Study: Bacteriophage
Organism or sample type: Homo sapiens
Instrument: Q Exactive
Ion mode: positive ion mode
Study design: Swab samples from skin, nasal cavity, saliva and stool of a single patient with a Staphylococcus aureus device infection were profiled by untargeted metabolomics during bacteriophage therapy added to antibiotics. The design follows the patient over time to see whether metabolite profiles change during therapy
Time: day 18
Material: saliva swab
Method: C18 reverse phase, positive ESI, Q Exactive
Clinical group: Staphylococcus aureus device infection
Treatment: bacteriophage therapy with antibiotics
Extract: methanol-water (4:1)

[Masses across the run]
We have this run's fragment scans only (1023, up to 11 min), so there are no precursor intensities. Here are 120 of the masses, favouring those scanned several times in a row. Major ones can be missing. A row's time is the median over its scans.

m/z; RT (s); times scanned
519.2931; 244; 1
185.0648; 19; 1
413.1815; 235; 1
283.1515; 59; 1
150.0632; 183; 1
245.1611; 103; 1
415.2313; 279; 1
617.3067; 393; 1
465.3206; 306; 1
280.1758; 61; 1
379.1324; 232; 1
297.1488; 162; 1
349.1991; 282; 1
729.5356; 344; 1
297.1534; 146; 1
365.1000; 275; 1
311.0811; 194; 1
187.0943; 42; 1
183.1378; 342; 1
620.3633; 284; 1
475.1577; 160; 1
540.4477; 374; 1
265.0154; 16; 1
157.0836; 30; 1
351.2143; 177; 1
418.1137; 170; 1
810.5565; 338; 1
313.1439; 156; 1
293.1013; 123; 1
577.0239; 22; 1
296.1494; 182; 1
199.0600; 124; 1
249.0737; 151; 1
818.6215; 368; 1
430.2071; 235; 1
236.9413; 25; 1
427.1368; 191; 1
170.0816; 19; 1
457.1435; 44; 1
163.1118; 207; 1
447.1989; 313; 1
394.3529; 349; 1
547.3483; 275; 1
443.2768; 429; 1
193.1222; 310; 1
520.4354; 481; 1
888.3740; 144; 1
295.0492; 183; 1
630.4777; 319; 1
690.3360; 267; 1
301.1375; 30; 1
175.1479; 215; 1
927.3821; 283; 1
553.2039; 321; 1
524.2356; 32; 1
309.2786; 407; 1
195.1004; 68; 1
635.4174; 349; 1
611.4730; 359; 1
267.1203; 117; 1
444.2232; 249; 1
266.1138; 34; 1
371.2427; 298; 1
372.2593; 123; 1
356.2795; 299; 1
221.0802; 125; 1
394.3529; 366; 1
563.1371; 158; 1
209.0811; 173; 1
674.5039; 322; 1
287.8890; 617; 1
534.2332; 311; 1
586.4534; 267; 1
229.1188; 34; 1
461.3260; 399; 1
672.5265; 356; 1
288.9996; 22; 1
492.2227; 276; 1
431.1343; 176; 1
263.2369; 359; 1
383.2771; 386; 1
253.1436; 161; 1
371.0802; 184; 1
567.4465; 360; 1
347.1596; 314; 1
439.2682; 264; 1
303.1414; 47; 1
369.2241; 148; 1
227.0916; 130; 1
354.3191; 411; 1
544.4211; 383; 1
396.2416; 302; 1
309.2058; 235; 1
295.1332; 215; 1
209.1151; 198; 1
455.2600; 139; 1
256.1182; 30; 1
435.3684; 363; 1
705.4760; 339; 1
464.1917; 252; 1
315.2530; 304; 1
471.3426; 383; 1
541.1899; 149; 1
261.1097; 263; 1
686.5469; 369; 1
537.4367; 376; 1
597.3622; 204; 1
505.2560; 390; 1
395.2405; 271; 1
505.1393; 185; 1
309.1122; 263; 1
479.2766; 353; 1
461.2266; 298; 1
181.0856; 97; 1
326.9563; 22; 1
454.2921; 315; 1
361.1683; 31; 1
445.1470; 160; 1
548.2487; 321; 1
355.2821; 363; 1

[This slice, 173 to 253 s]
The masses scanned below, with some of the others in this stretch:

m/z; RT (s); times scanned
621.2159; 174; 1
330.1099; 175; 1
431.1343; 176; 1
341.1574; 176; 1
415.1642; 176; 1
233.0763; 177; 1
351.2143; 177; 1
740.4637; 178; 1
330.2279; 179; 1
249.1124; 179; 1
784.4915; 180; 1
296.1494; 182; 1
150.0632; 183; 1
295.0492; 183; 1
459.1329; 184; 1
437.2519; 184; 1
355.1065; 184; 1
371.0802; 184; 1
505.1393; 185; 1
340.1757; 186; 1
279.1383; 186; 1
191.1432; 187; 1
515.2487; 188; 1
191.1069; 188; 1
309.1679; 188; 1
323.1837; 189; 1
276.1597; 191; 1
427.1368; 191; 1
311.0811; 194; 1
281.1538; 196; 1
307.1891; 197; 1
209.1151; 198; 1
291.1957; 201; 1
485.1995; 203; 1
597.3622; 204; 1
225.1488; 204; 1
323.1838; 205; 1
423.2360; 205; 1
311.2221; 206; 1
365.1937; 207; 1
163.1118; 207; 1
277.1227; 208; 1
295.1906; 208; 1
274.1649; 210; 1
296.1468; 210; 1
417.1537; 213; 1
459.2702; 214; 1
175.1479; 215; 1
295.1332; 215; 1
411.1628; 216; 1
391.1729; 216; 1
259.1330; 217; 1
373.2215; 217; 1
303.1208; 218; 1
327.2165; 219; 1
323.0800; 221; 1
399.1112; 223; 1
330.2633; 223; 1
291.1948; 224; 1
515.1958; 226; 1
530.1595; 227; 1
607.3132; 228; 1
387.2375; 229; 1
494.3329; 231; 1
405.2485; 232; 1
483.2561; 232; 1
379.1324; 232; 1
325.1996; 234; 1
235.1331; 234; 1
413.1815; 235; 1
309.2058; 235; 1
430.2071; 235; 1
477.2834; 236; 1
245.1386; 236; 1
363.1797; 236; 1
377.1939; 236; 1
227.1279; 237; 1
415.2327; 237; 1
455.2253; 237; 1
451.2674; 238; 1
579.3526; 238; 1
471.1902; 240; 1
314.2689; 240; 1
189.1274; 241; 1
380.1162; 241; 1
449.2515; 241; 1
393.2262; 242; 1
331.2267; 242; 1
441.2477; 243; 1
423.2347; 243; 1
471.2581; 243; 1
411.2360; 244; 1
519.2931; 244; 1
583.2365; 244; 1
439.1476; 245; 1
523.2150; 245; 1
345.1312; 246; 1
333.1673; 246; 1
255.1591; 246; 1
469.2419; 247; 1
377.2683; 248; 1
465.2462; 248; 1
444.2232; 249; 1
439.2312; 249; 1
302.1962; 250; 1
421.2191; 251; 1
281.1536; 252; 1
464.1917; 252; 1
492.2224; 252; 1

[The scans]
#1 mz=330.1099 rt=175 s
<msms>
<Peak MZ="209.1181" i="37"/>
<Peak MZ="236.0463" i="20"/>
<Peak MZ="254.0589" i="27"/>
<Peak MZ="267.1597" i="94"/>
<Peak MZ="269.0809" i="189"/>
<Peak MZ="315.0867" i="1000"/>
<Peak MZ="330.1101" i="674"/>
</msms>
Reads as metal adduct ion. Estimated probability 0.59.

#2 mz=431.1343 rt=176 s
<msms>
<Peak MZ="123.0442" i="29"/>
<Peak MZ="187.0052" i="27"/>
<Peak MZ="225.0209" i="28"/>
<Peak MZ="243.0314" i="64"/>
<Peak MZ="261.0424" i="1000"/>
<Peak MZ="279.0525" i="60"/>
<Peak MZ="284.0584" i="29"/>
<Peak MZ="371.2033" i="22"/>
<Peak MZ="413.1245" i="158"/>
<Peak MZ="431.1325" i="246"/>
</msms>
Ion formula C22H23O9+; adduct and structure open. A better scan would help confirm this. Much of the strong signal is not assigned to this ion.

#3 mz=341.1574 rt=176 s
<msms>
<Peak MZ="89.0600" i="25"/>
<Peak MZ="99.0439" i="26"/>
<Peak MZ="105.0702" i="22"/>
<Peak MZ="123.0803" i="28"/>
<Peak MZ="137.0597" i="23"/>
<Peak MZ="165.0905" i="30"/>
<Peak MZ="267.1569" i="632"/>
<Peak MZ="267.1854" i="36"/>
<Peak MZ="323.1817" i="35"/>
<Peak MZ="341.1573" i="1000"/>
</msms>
Ion formula probably C15H26NaO7+. Estimated probability 0.64.
Peak assignments: 341.1573 = precursor; 267.1569 = C13H24NaO4+ (loss of C2H2O3); 165.0905 = C10H13O2+; 123.0803 = C8H11O+; 99.0439 = C5H7O2+

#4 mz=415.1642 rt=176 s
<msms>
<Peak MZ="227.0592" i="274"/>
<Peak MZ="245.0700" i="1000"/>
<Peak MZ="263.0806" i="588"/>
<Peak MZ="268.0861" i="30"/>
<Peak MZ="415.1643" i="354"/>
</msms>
Candidate ion formulas, none certain: C17H27N4O6S+ 0.15.

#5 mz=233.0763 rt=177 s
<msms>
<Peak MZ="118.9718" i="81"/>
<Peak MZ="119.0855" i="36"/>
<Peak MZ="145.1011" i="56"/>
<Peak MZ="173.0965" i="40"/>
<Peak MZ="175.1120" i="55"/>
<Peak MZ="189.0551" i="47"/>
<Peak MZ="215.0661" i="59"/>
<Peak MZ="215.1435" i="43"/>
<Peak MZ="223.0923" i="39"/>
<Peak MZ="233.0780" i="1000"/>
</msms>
Mass differences fit H2O to 215.0661. Candidate ion formulas, none certain: C11H18ClOS+ 0.11.

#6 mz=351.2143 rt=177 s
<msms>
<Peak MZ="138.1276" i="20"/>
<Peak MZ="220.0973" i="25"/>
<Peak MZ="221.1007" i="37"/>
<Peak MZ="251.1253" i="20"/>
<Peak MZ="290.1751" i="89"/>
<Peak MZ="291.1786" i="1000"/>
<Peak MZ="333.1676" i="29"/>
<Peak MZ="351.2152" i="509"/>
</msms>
Ion formula C18H32NaO5+; adduct and structure open. A better scan would help confirm this.

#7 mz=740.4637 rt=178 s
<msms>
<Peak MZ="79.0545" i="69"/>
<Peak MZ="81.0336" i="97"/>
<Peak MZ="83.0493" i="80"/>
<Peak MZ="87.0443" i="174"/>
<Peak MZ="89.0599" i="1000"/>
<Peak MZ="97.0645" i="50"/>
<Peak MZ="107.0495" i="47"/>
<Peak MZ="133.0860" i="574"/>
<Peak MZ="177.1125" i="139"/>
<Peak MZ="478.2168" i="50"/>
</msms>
[M+NH4]+ of C32H66O17, probably HO-PEG16-OH, OCCOCCOCCOCCOCCOCCOCCOCCOCCOCCOCCOCCOCCOCCOCCOCCO. Estimated probability 0.80. Likely class: Organooxygen compounds.
Candidates for C32H66O17 [M+NH4]+, with the chance of each: 0.80 HO-PEG16-OH, OCCOCCOCCOCCOCCOCCOCCOCCOCCOCCOCCOCCOCCOCCOCCOCCO; 0.20 other
Peak assignments: 177.1125 = C8H17O4+ (*CCOCCOCCOCCO); 133.0860 = C6H13O3+ (*CCOCCOCCO); 107.0495 = C7H7O+; 97.0645 = C6H9O+; 89.0599 = C4H9O2+ (*CCOCCO); 87.0443 = C4H7O2+; 83.0493 = C5H7O+; 81.0336 = C5H5O+; 79.0545 = C6H7+

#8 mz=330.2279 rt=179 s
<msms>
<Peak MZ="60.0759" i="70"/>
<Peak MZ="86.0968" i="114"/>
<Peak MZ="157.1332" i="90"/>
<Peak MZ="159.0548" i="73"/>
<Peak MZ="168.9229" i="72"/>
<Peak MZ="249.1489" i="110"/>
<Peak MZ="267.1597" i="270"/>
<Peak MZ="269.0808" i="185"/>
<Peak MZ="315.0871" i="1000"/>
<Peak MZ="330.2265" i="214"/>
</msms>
Ion formula C17H32NO5+; adduct and structure open.

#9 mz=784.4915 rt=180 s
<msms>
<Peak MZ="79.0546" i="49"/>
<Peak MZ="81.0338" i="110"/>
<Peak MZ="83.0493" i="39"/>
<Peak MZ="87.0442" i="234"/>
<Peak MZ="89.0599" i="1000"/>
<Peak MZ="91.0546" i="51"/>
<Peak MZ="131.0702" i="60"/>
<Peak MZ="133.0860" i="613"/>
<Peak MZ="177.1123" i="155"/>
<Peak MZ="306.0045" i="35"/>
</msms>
[M+NH4]+ of C34H70O18, probably HO-PEG17-OH, OCCOCCOCCOCCOCCOCCOCCOCCOCCOCCOCCOCCOCCOCCOCCOCCOCCO. Estimated probability 0.85. Likely class: Organooxygen compounds.
Candidates for C34H70O18 [M+NH4]+, with the chance of each: 0.85 HO-PEG17-OH, OCCOCCOCCOCCOCCOCCOCCOCCOCCOCCOCCOCCOCCOCCOCCOCCOCCO; 0.15 other
Peak assignments: 177.1123 = C8H17O4+ (*CCOCCOCCOCCO); 133.0860 = C6H13O3+ (*CCOCCOCCO); 131.0702 = C6H11O3+; 91.0546 = C7H7+; 89.0599 = C4H9O2+ (*CCOCCO); 87.0442 = C4H7O2+; 81.0338 = C5H5O+; 79.0546 = C6H7+

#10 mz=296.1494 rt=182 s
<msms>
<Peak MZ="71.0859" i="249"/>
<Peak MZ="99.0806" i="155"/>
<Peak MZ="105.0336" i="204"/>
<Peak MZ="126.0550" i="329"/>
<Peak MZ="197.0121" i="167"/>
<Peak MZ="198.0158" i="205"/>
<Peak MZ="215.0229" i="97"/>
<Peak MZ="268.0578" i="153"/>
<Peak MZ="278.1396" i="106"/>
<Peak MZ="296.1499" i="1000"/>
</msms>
Ion formula probably C15H22NO5+. Estimated probability 0.63.
Peak assignments: 296.1499 = precursor; 278.1396 = C15H20NO4+ (loss of H2O); 126.0550 = C6H8NO2+ (loss of C9H14O3); 105.0336 = C7H5O+ (loss of C8H17NO4); 99.0806 = C6H11O+ (loss of C9H11NO4); 71.0859 = C5H11+

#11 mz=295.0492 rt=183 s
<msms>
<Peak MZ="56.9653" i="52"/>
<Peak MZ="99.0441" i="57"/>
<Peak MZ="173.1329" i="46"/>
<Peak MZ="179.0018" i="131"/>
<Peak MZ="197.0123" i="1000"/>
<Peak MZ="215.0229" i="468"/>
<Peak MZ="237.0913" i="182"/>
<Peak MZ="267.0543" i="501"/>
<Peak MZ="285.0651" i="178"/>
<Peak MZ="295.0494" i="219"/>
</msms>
Mass differences fit CO to 267.0543. Candidate ion formulas, none certain: C11H11N4O4S+ 0.60; C10H17O6P2+ 0.37. Top candidate: [M+H]+ of C11H10N4O4S. Under C11H11N4O4S+: assigned ions: 267.0543 C10H11N4O3S+, 215.0229 C6H7N4O3S+, 197.0123 C6H5N4O2S+, 99.0441 C5H7O2+.

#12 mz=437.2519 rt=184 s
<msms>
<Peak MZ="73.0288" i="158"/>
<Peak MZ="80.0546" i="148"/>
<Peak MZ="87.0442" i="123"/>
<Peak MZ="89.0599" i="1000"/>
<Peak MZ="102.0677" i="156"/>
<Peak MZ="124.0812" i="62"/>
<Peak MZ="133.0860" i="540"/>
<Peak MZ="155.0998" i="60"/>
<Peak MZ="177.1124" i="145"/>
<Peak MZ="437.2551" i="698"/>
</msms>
Candidate ion formulas, none certain: C24H37O7+ 0.71. Top candidate: [M+H]+ of C24H36O7. Under C24H37O7+: assigned ions: 87.0442 C4H7O2+, 73.0288 C3H5O2+.

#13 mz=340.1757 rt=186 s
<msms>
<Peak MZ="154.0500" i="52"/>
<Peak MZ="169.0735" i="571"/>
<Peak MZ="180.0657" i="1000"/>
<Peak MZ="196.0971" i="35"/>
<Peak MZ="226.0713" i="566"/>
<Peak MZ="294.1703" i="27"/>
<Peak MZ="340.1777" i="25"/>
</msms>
Likely formula C17H25NO6 ([M+H]+, ion C17H26NO6+). Estimated probability 0.92.
Peak assignments: 340.1777 = precursor; 226.0713 = C10H12NO5+ (loss of C7H14O); 180.0657 = C9H10NO3+ (loss of C8H16O3); 169.0735 = C8H11NO3+•; 154.0500 = C7H8NO3+ (loss of C10H18O3)

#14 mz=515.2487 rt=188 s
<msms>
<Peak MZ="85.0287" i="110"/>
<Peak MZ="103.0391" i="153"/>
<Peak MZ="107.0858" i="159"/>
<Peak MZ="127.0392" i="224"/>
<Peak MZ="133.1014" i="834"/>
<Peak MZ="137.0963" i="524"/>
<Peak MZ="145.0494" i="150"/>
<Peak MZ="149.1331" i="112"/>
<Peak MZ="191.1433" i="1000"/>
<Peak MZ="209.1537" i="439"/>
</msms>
Ion formula C25H39O11+; adduct and structure open. Estimated probability 1.00.
Peak assignments: 209.1537 = C13H21O2+; 191.1433 = C13H19O+; 149.1331 = C11H17+; 145.0494 = C6H9O4+; 137.0963 = C9H13O+; 133.1014 = C10H13+; 127.0392 = C6H7O3+; 107.0858 = C8H11+; 103.0391 = C4H7O3+; 85.0287 = C4H5O2+

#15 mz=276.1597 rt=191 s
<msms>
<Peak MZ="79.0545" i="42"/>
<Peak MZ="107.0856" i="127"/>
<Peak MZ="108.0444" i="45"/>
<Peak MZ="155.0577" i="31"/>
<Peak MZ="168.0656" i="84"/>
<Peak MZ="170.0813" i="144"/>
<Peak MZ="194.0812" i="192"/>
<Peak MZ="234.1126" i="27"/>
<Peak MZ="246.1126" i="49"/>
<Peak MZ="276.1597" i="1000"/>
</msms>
Ion formula C16H22NO3+; adduct and structure open. Estimated probability 0.90.
Peak assignments: 276.1597 = precursor; 246.1126 = C14H16NO3+ (loss of C2H6); 234.1126 = C13H16NO3+ (loss of C3H6); 194.0812 = C10H12NO3+ (loss of C6H10); 170.0813 = C8H12NO3+ (loss of C8H10); 168.0656 = C8H10NO3+ (loss of C8H12); 155.0577 = C7H9NO3+•; 108.0444 = C6H6NO+ (loss of C10H16O2); 107.0856 = C8H11+ (loss of C8H11NO3); 79.0545 = C6H7+ (loss of C10H15NO3)

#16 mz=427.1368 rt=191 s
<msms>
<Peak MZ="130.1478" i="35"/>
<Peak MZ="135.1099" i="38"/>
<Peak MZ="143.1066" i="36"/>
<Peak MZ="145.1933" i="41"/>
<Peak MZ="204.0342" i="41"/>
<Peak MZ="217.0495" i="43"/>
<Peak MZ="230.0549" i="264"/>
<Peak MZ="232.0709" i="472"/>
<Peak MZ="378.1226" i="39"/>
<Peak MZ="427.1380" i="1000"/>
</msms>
Likely formula C21H24O8 ([M+Na]+, ion C21H24NaO8+). Estimated probability 0.93.
Candidates for C21H24O8 [M+Na]+, with the chance of each: 0.06 armaosigenin, COc1cc(C(O)C(CO)Oc2c(OC)cc(C=CC=O)cc2OC)ccc1O; 0.04 COC(=O)C=Cc1ccc(OC(CO)C(O)c2ccc(O)c(OC)c2)c(OC)c1; 0.90 other
Peak assignments: 427.1380 = precursor; 232.0709 = C11H13NaO4+•; 230.0549 = C11H11NaO4+•; 217.0495 = C12H9O4+; 143.1066 = C8H15O2+

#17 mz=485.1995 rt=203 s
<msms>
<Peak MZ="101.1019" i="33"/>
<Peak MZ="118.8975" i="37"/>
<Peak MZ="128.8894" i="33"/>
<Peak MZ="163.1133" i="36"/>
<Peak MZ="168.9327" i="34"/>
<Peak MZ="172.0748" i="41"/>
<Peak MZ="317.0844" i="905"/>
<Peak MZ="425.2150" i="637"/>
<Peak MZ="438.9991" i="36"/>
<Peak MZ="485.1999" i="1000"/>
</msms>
Ion formula probably C21H34NaO11+. Estimated probability 0.74.
Peak assignments: 485.1999 = precursor; 317.0844 = C11H18NaO9+ (loss of C10H16O2)

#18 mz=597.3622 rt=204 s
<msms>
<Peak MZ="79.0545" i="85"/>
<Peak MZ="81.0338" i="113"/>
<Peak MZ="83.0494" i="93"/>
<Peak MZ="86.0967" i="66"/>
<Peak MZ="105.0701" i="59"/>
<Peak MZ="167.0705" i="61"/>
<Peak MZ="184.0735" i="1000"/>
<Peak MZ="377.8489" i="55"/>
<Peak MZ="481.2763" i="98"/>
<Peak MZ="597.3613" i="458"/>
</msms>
Fragments with one fitting formula: 167.0705 C9H11O3+, 105.0701 C8H9+, 86.0967 C5H12N+, 83.0494 C5H7O+, 81.0338 C5H5O+, 79.0545 C6H7+.

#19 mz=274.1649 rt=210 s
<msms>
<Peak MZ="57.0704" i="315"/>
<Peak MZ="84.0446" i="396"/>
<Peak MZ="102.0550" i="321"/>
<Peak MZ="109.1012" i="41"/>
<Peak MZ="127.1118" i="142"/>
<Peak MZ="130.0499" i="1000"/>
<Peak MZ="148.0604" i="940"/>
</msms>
Glu-C8:0, C13H23NO5, [M+H]+, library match (level 2). SMILES C(CC(NC(=O)CCCCCCC)C(=O)O)C(=O)O.
Peak assignments: 148.0604 = C5H10NO4+ (*NC(CCC(=O)O)C(=O)O); 130.0499 = C5H8NO3+ (loss of C8H16O2); 127.1118 = C8H15O+ (*C(=O)CCCCCCC); 109.1012 = C8H13+ (loss of C5H11NO5); 102.0550 = C4H8NO2+ (loss of C9H16O3); 84.0446 = C4H6NO+ (loss of C9H18O4); 57.0704 = C4H9+ (*CCCC)

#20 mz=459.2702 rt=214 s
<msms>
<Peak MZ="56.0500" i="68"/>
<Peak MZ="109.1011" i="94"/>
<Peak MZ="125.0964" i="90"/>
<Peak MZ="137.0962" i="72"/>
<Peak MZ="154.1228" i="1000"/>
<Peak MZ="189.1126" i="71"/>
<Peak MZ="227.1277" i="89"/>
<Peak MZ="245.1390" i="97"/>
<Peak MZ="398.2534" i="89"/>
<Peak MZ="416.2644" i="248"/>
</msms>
Likely formula C22H38N2O8 ([M+H]+, ion C22H39N2O8+). Estimated probability 0.91.
Peak assignments: 416.2644 = C21H38NO7+ (loss of HNCO); 398.2534 = C21H36NO6+ (loss of CH3NO2); 245.1390 = C12H21O5+; 227.1277 = C12H19O4+; 189.1126 = C9H17O4+; 154.1228 = C9H16NO+; 137.0962 = C9H13O+; 125.0964 = C8H13O+; 109.1011 = C8H13+; 56.0500 = C3H6N+

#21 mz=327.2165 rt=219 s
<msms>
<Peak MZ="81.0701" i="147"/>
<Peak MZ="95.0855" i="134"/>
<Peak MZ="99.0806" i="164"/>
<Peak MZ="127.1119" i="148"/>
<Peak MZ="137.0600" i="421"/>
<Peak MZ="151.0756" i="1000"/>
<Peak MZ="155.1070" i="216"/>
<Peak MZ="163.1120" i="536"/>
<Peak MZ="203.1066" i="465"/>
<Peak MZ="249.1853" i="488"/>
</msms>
Ion formula C18H31O5+; adduct and structure open. Estimated probability 0.91.
Peak assignments: 249.1853 = C16H25O2+ (loss of C2H6O3); 163.1120 = C11H15O+ (loss of C7H16O4); 155.1070 = C9H15O2+ (loss of C9H16O3); 151.0756 = C9H11O2+ (loss of C9H20O3); 137.0600 = C8H9O2+ (loss of C10H22O3); 127.1119 = C8H15O+; 99.0806 = C6H11O+; 95.0855 = C7H11+; 81.0701 = C6H9+

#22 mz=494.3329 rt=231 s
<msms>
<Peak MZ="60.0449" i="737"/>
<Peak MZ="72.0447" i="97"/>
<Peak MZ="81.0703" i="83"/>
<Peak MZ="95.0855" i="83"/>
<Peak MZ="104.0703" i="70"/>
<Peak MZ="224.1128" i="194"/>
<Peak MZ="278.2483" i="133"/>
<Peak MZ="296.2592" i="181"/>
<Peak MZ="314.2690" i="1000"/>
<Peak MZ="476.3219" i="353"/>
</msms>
Likely formula C24H47NO9 ([M+H]+, ion C24H48NO9+). Estimated probability 0.72.
Peak assignments: 476.3219 = C24H46NO8+ (loss of H2O); 314.2690 = C18H36NO3+ (loss of C6H12O6); 296.2592 = C18H34NO2+ (loss of C6H14O7); 224.1128 = C8H18NO6+; 104.0703 = C4H10NO2+; 95.0855 = C7H11+; 81.0703 = C6H9+; 72.0447 = C3H6NO+; 60.0449 = C2H6NO+

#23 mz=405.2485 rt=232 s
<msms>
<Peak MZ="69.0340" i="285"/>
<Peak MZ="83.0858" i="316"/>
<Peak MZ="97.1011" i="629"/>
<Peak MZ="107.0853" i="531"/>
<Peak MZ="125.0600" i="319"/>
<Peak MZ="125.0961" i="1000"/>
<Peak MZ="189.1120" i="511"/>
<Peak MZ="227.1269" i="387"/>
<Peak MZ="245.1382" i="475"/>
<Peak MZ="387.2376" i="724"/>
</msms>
Ion formula probably C20H37O8+. Estimated probability 0.88.
Peak assignments: 387.2376 = C20H35O7+ (loss of H2O); 245.1382 = C12H21O5+ (loss of C8H16O3); 189.1120 = C9H17O4+; 125.0961 = C8H13O+; 125.0600 = C7H9O2+; 107.0853 = C8H11+; 97.1011 = C7H13+; 83.0858 = C6H11+; 69.0340 = C4H5O+

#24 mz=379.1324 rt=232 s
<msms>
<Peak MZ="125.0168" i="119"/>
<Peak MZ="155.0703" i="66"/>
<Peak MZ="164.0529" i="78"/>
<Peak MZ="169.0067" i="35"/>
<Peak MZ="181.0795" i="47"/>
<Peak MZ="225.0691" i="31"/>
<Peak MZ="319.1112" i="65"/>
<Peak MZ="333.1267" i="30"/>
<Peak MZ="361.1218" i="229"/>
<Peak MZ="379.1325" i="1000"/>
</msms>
Likely formula C18H22N2O5S ([M+H]+, ion C18H23N2O5S+). Estimated probability 0.80.
Peak assignments: 379.1325 = precursor; 361.1218 = C18H21N2O4S+ (loss of H2O); 333.1267 = C17H21N2O3S+ (loss of CH2O2); 319.1112 = C16H19N2O3S+ (loss of C2H4O2); 225.0691 = C10H13N2O2S+ (loss of C8H10O3); 181.0795 = C9H13N2S+ (loss of C9H10O5); 169.0067 = C6H5N2O2S+; 164.0529 = C9H10NS+; 155.0703 = C8H11O3+; 125.0168 = C5H5N2S+

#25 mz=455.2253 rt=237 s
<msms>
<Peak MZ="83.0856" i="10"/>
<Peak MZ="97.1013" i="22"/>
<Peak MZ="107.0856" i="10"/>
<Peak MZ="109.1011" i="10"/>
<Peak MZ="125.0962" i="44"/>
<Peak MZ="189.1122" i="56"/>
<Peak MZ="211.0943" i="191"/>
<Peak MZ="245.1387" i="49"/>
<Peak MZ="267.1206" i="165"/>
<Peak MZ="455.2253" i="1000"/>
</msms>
Ion formula probably C21H36NaO9+.
Peak assignments: 455.2253 = precursor; 267.1206 = C12H20NaO5+ (loss of C9H16O4); 245.1387 = C12H21O5+; 211.0943 = C9H16NaO4+; 189.1122 = C9H17O4+; 125.0962 = C8H13O+; 109.1011 = C8H13+; 107.0856 = C8H11+; 97.1013 = C7H13+; 83.0856 = C6H11+

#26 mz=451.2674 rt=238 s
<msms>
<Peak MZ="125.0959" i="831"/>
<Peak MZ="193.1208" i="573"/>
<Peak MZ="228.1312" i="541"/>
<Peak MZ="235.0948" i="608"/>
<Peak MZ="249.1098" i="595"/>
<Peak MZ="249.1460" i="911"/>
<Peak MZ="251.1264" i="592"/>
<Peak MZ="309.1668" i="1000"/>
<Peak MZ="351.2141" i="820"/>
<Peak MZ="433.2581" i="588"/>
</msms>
Ion formula probably C23H40NaO7+. A better scan would help confirm this. Estimated probability 0.78.
Peak assignments: 351.2141 = C18H32NaO5+ (loss of C5H8O2); 309.1668 = C15H26NaO5+ (loss of C8H14O2); 251.1264 = C12H20NaO4+; 249.1460 = C13H22NaO3+; 249.1098 = C12H18NaO4+; 235.0948 = C11H16NaO4+; 193.1208 = C10H18NaO2+; 125.0959 = C8H13O+

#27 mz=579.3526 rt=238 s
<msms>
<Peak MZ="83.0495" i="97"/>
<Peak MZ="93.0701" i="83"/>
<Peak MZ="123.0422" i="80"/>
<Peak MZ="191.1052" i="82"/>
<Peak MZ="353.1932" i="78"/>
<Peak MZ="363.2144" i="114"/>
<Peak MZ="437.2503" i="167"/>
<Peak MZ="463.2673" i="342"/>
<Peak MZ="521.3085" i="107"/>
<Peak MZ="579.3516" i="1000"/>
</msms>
Fragments with one fitting formula: 93.0701 C7H9+, 83.0495 C5H7O+.

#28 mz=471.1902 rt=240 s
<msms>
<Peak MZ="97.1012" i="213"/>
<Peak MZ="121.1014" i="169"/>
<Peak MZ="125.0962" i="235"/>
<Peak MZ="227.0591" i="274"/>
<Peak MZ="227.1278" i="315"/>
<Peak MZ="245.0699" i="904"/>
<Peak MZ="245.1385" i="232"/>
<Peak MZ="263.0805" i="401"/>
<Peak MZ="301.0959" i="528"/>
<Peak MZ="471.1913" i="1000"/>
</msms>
Fragments with one fitting formula: 125.0962 C8H13O+, 121.1014 C9H13+, 97.1012 C7H13+.

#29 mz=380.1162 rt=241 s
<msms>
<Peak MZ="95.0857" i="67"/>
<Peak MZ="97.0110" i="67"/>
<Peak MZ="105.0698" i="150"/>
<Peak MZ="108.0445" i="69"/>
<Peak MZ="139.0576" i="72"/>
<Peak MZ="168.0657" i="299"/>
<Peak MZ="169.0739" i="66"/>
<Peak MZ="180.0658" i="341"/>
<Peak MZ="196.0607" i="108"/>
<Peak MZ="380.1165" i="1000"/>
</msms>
Candidate ion formulas, none certain: C18H22NO6S+ 0.82. Top candidate: [M+H]+ of C18H21NO6S. Under C18H22NO6S+: assigned product ions: 196.0607 C9H10NO4+, 180.0658 C9H10NO3+, 168.0657 C8H10NO3+, 139.0576 C8H11S+, 108.0445 C6H6NO+, 105.0698 C8H9+, 97.0110 C5H5S+, 95.0857 C7H11+.

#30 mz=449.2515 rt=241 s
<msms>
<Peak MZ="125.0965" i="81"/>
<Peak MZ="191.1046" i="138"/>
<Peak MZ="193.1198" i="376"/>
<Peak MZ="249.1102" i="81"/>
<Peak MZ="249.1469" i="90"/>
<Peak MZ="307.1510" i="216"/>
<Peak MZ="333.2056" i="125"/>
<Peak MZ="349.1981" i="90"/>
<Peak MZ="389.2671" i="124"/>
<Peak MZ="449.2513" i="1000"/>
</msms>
Likely formula C23H38O7 ([M+Na]+, ion C23H38NaO7+). Estimated probability 0.83.
Peak assignments: 449.2513 = precursor; 349.1981 = C18H30NaO5+ (loss of C5H8O2); 333.2056 = C20H29O4+; 307.1510 = C15H24NaO5+ (loss of C8H14O2); 249.1469 = C13H22NaO3+; 249.1102 = C12H18NaO4+; 193.1198 = C10H18NaO2+; 191.1046 = C10H16NaO2+; 125.0965 = C8H13O+

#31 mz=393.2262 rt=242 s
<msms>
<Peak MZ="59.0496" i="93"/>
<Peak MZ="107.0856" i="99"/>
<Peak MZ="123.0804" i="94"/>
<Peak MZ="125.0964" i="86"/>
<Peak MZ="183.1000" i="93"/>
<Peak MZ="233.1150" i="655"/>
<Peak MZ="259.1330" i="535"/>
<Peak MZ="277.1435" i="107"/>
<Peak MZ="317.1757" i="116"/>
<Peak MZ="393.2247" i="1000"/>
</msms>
Ion formula probably C20H34NaO6+. A better scan would help confirm this. Estimated probability 0.65.
Peak assignments: 393.2247 = precursor; 233.1150 = C12H18NaO3+ (loss of C8H16O3); 183.1000 = C8H16NaO3+; 125.0964 = C8H13O+; 123.0804 = C8H11O+; 107.0856 = C8H11+; 59.0496 = C3H7O+

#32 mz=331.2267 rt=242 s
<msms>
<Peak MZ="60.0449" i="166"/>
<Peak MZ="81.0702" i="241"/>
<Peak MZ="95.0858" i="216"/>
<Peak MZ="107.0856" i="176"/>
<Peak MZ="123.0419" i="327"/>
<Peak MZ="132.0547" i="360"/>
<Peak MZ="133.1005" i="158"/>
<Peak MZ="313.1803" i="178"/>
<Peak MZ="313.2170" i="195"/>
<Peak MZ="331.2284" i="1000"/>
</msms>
Ion formula C21H31O3+; adduct and structure open. Possibly formed in the source.

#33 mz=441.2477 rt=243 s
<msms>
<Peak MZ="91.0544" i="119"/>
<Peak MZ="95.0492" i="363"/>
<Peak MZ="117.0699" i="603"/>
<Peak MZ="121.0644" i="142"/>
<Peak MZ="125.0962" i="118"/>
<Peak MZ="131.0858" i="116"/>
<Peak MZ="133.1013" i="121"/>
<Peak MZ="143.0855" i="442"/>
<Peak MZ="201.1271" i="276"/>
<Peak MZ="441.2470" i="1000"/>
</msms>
Ion formula probably C21H38NaO8+. Another ion of the same compound would help confirm this. Estimated probability 0.66.
Peak assignments: 441.2470 = precursor; 201.1271 = C14H17O+; 143.0855 = C11H11+; 133.1013 = C10H13+; 131.0858 = C10H11+; 125.0962 = C8H13O+; 121.0644 = C8H9O+; 117.0699 = C9H9+; 95.0492 = C6H7O+; 91.0544 = C7H7+

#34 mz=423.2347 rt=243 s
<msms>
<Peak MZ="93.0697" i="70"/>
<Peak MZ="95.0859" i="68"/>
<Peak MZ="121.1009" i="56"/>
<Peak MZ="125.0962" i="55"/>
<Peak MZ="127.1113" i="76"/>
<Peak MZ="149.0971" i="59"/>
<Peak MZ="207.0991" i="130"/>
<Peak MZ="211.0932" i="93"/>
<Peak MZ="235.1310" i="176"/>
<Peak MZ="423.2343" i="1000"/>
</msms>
Likely formula C21H36O7 ([M+Na]+, ion C21H36NaO7+). A better scan would help confirm this. Estimated probability 0.84.
Peak assignments: 423.2343 = precursor; 235.1310 = C12H20NaO3+ (loss of C9H16O4); 207.0991 = C10H16NaO3+; 149.0971 = C10H13O+; 127.1113 = C8H15O+; 125.0962 = C8H13O+; 121.1009 = C9H13+; 95.0859 = C7H11+; 93.0697 = C7H9+

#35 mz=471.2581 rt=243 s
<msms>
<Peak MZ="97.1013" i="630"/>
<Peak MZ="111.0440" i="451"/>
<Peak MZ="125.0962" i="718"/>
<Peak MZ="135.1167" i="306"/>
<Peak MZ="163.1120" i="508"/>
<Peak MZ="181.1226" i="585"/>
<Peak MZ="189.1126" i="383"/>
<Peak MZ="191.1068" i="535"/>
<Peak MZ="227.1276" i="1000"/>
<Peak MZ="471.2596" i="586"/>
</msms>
Likely formula C24H38O9 ([M+H]+, ion C24H39O9+). Estimated probability 0.75.
Peak assignments: 471.2596 = precursor; 227.1276 = C12H19O4+; 191.1068 = C12H15O2+; 189.1126 = C9H17O4+; 181.1226 = C11H17O2+; 163.1120 = C11H15O+; 135.1167 = C10H15+; 125.0962 = C8H13O+; 111.0440 = C6H7O2+; 97.1013 = C7H13+

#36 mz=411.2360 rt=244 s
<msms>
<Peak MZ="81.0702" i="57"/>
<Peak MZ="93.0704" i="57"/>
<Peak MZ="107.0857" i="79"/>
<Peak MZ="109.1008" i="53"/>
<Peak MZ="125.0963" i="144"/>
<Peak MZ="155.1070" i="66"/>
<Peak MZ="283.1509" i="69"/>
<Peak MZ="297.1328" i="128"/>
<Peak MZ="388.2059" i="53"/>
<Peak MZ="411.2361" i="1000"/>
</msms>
Ion formula C22H35O7+; adduct and structure open. A better scan would help confirm this. Estimated probability 0.91.
Candidates for C22H34O7 [M+H]+, with the chance of each: 0.06 CC1(C)OCC2OC3CC4OC5CCCC(=O)OC5(C)CC4(C)OC3CCC2O1; 0.05 Botcinin K, CCCCCC=CC(=O)OC1C(C)C2OC(=O)C(C)C(O)C2(C)OC1(C)C(C)=O; 0.89 other
Peak assignments: 411.2361 = precursor; 297.1328 = C15H21O6+ (loss of C7H14O); 155.1070 = C9H15O2+; 125.0963 = C8H13O+; 109.1008 = C8H13+; 107.0857 = C8H11+; 93.0704 = C7H9+; 81.0702 = C6H9+

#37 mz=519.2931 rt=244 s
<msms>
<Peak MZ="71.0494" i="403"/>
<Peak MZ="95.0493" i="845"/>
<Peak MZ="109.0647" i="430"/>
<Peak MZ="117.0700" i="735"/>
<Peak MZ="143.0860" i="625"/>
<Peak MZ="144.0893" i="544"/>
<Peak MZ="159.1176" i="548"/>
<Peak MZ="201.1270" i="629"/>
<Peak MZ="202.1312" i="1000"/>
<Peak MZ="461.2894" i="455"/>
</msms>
Likely formula C27H44O8 ([M+Na]+, ion C27H44NaO8+). A better scan would help confirm this. Estimated probability 0.72.
Candidates for C27H44O8 [M+Na]+, with the chance of each: 0.05 muristerone a, CC(C)CCC(O)C(C)(O)C1CCC2(O)C3=CC(=O)C4(O)CC(O)C(O)CC4(C)C3C(O)CC12C; 0.05 CC(C)(O)CCC(O)C(C)(O)C1CCC2(O)C3=CC(=O)C4(O)CC(O)C(O)CC4(C)C3CCC12C; 0.04 Turkesterone, CC(C)(O)CCC(O)C(C)(O)C1CCC2(O)C3=CC(=O)C4CC(O)C(O)CC4(C)C3C(O)CC12C; 0.86 other
Peak assignments: 461.2894 = C27H41O6+; 201.1270 = C14H17O+; 159.1176 = C12H15+; 143.0860 = C11H11+; 117.0700 = C9H9+; 109.0647 = C7H9O+; 95.0493 = C6H7O+; 71.0494 = C4H7O+

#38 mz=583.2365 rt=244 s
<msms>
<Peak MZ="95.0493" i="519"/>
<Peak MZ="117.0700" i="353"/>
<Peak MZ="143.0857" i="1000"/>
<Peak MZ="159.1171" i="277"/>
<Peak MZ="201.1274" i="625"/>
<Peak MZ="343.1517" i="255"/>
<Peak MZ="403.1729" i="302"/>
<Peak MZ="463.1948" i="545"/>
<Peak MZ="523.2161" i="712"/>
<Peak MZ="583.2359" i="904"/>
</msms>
Ion formula probably C26H40NaO13+. Estimated probability 0.74.
Peak assignments: 583.2359 = precursor; 523.2161 = C24H36NaO11+ (loss of C2H4O2); 463.1948 = C22H32NaO9+ (loss of C4H8O4); 403.1729 = C20H28NaO7+ (loss of C6H12O6); 343.1517 = C18H24NaO5+; 201.1274 = C14H17O+; 159.1171 = C12H15+; 143.0857 = C11H11+; 117.0700 = C9H9+; 95.0493 = C6H7O+

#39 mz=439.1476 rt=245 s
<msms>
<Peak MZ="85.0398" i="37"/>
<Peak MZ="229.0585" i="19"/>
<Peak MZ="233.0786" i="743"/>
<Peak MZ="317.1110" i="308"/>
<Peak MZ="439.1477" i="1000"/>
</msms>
Likely formula C21H24N2O7 ([M+Na]+, ion C21H24N2NaO7+). Estimated probability 0.96. Likely class: Benzene and substituted derivatives.
Peak assignments: 439.1477 = precursor; 317.1110 = C14H18N2NaO5+ (loss of C7H6O2); 233.0786 = C11H14NaO4+; 85.0398 = C3H5N2O+

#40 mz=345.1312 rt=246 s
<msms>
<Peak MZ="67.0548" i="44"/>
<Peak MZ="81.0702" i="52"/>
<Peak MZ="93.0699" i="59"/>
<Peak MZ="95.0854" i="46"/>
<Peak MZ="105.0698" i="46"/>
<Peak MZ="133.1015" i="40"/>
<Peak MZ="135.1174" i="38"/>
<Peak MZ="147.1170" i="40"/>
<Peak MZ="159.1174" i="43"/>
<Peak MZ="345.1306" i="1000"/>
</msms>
Ion formula probably C17H22NaO6+. Estimated probability 0.64.
Peak assignments: 345.1306 = precursor; 159.1174 = C12H15+ (loss of C5H7NaO6); 147.1170 = C11H15+ (loss of C6H7NaO6); 135.1174 = C10H15+; 133.1015 = C10H13+; 105.0698 = C8H9+; 95.0854 = C7H11+; 93.0699 = C7H9+; 81.0702 = C6H9+; 67.0548 = C5H7+

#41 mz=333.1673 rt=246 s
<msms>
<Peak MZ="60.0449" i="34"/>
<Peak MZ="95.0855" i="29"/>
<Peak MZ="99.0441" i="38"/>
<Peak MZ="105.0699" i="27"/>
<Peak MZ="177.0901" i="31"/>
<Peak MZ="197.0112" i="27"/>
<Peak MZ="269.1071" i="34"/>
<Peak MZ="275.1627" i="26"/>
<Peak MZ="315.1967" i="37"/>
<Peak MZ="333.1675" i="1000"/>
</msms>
Ion formula probably C17H26NaO5+. A better scan would help confirm this. Estimated probability 0.79.
Peak assignments: 333.1675 = precursor; 275.1627 = C15H24NaO3+ (loss of C2H2O2); 105.0699 = C8H9+; 99.0441 = C5H7O2+; 95.0855 = C7H11+

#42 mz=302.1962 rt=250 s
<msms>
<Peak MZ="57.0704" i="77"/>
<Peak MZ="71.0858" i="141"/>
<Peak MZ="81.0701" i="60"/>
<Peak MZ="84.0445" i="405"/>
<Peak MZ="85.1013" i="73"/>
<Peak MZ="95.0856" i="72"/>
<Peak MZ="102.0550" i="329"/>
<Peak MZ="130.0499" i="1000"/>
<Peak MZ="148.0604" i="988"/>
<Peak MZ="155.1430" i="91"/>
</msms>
Glu-C10:0, C15H27NO5, [M+H]+, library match (level 2). SMILES CCCCCCCCCC(=O)NC(CCC(=O)O)C(=O)O.
Peak assignments: 155.1430 = C10H19O+ (*C(=O)CCCCCCCCC); 148.0604 = C5H10NO4+ (*NC(CCC(=O)O)C(=O)O); 130.0499 = C5H8NO3+ (loss of C10H20O2); 102.0550 = C4H8NO2+; 95.0856 = C7H11+; 85.1013 = C6H13+ (*CCCCCC); 84.0445 = C4H6NO+; 81.0701 = C6H9+; 71.0858 = C5H11+ (*CCCCC); 57.0704 = C4H9+ (*CCCC)

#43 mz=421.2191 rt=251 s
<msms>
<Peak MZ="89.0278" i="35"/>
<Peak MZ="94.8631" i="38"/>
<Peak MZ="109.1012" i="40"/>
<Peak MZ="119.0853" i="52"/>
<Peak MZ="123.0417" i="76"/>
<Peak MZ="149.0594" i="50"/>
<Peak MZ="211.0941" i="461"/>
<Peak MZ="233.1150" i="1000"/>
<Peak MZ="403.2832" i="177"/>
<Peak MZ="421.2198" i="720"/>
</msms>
Likely formula C21H34O7 ([M+Na]+, ion C21H34NaO7+). Estimated probability 0.93.
Peak assignments: 421.2198 = precursor; 233.1150 = C12H18NaO3+ (loss of C9H16O4); 211.0941 = C9H16NaO4+; 149.0594 = C9H9O2+; 123.0417 = C5H8NaO2+; 119.0853 = C9H11+

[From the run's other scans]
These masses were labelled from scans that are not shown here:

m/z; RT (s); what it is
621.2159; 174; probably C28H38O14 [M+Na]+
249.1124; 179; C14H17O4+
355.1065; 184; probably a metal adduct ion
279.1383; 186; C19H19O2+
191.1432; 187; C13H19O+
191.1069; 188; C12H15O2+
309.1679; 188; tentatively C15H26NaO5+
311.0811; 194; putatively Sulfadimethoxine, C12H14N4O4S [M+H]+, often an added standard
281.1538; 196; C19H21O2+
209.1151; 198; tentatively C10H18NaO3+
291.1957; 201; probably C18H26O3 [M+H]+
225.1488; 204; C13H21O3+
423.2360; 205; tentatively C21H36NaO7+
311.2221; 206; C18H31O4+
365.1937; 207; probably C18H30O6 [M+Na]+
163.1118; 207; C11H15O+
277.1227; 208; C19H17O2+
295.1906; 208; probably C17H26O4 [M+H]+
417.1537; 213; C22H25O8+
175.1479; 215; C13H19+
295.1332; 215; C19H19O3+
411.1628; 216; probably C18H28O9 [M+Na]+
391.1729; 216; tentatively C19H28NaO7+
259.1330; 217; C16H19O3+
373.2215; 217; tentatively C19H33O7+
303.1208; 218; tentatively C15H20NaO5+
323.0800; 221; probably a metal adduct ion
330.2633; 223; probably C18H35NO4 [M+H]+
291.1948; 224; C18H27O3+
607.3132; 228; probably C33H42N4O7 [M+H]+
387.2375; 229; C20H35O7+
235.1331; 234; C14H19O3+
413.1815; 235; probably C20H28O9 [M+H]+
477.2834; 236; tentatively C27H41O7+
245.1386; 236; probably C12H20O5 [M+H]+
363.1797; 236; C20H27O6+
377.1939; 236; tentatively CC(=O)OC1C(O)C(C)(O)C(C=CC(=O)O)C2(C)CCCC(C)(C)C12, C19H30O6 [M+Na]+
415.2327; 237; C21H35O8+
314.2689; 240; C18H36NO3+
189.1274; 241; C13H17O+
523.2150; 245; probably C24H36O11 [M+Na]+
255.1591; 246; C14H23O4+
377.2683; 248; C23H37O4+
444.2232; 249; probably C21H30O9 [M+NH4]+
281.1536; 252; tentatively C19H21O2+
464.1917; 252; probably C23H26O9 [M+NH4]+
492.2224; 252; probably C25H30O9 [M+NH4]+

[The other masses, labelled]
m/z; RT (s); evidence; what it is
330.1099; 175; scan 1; probably a metal adduct ion
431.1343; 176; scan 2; probably C22H23O9+ (the spectrum may be mixed)
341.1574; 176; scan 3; tentatively C15H26NaO7+
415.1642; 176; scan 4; no label
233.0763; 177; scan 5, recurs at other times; no label (perhaps background, or a peak's tail)
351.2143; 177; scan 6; probably C18H32NaO5+
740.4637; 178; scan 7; likely HO-PEG16-OH, C32H66O17 [M+NH4]+, usually a lab contaminant
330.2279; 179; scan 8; probably C17H32NO5+
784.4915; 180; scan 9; likely HO-PEG17-OH, C34H70O18 [M+NH4]+, usually a lab contaminant
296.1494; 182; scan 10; tentatively C15H22NO5+
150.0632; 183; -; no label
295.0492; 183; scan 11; no label
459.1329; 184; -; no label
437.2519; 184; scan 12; no label
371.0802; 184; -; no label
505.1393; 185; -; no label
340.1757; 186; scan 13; probably C17H25NO6 [M+H]+
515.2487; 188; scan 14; C25H39O11+
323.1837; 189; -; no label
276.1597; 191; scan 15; C16H22NO3+
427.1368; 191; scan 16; probably C21H24O8 [M+Na]+
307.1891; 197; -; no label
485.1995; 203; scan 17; tentatively C21H34NaO11+
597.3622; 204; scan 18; no label
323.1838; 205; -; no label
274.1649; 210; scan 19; putatively Glu-C8:0, C13H23NO5 [M+H]+
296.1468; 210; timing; probably [M+Na]+ of the molecule that gives 274.1649 (putatively Glu-C8:0)
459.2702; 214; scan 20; probably C22H38N2O8 [M+H]+
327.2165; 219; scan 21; C18H31O5+
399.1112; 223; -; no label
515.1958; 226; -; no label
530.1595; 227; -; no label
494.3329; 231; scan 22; probably C24H47NO9 [M+H]+
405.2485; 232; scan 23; tentatively C20H37O8+
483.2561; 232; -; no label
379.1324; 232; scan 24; probably C18H22N2O5S [M+H]+
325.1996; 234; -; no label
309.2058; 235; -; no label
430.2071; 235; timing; probably [M+NH4]+ of the molecule that gives 413.1815 (C20H28O9)
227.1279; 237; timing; probably [M+H-H2O]+ of the molecule that gives 245.1386 (C12H20O5)
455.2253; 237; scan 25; tentatively C21H36NaO9+
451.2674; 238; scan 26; tentatively C23H40NaO7+
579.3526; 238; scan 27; no label
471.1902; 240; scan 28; no label
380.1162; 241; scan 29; no label
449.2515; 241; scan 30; probably C23H38O7 [M+Na]+
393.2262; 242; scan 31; tentatively C20H34NaO6+
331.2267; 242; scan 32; probably C21H31O3+
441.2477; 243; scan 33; tentatively C21H38NaO8+
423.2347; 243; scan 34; probably C21H36O7 [M+Na]+
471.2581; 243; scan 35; probably C24H38O9 [M+H]+
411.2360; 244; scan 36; probably C22H35O7+
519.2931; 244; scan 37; probably C27H44O8 [M+Na]+
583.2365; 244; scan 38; tentatively C26H40NaO13+
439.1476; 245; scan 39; probably C21H24N2O7 [M+Na]+
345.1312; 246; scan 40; tentatively C17H22NaO6+
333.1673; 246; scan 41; tentatively C17H26NaO5+
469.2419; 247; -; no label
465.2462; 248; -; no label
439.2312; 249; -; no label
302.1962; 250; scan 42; putatively Glu-C10:0, C15H27NO5 [M+H]+
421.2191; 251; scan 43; probably C21H34O7 [M+Na]+

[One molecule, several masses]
- At 210 s, 2 masses probably come from one molecule, putatively Glu-C8:0 (C13H23NO5): 274.1649 [M+H]+ and 296.1468 [M+Na]+.
- At 235 s, 2 masses probably come from one molecule, C20H28O9: 413.1815 [M+H]+ and 430.2071 [M+NH4]+.
- At 236 s, 2 masses probably come from one molecule, C12H20O5: 245.1386 [M+H]+ and 227.1279 [M+H-H2O]+.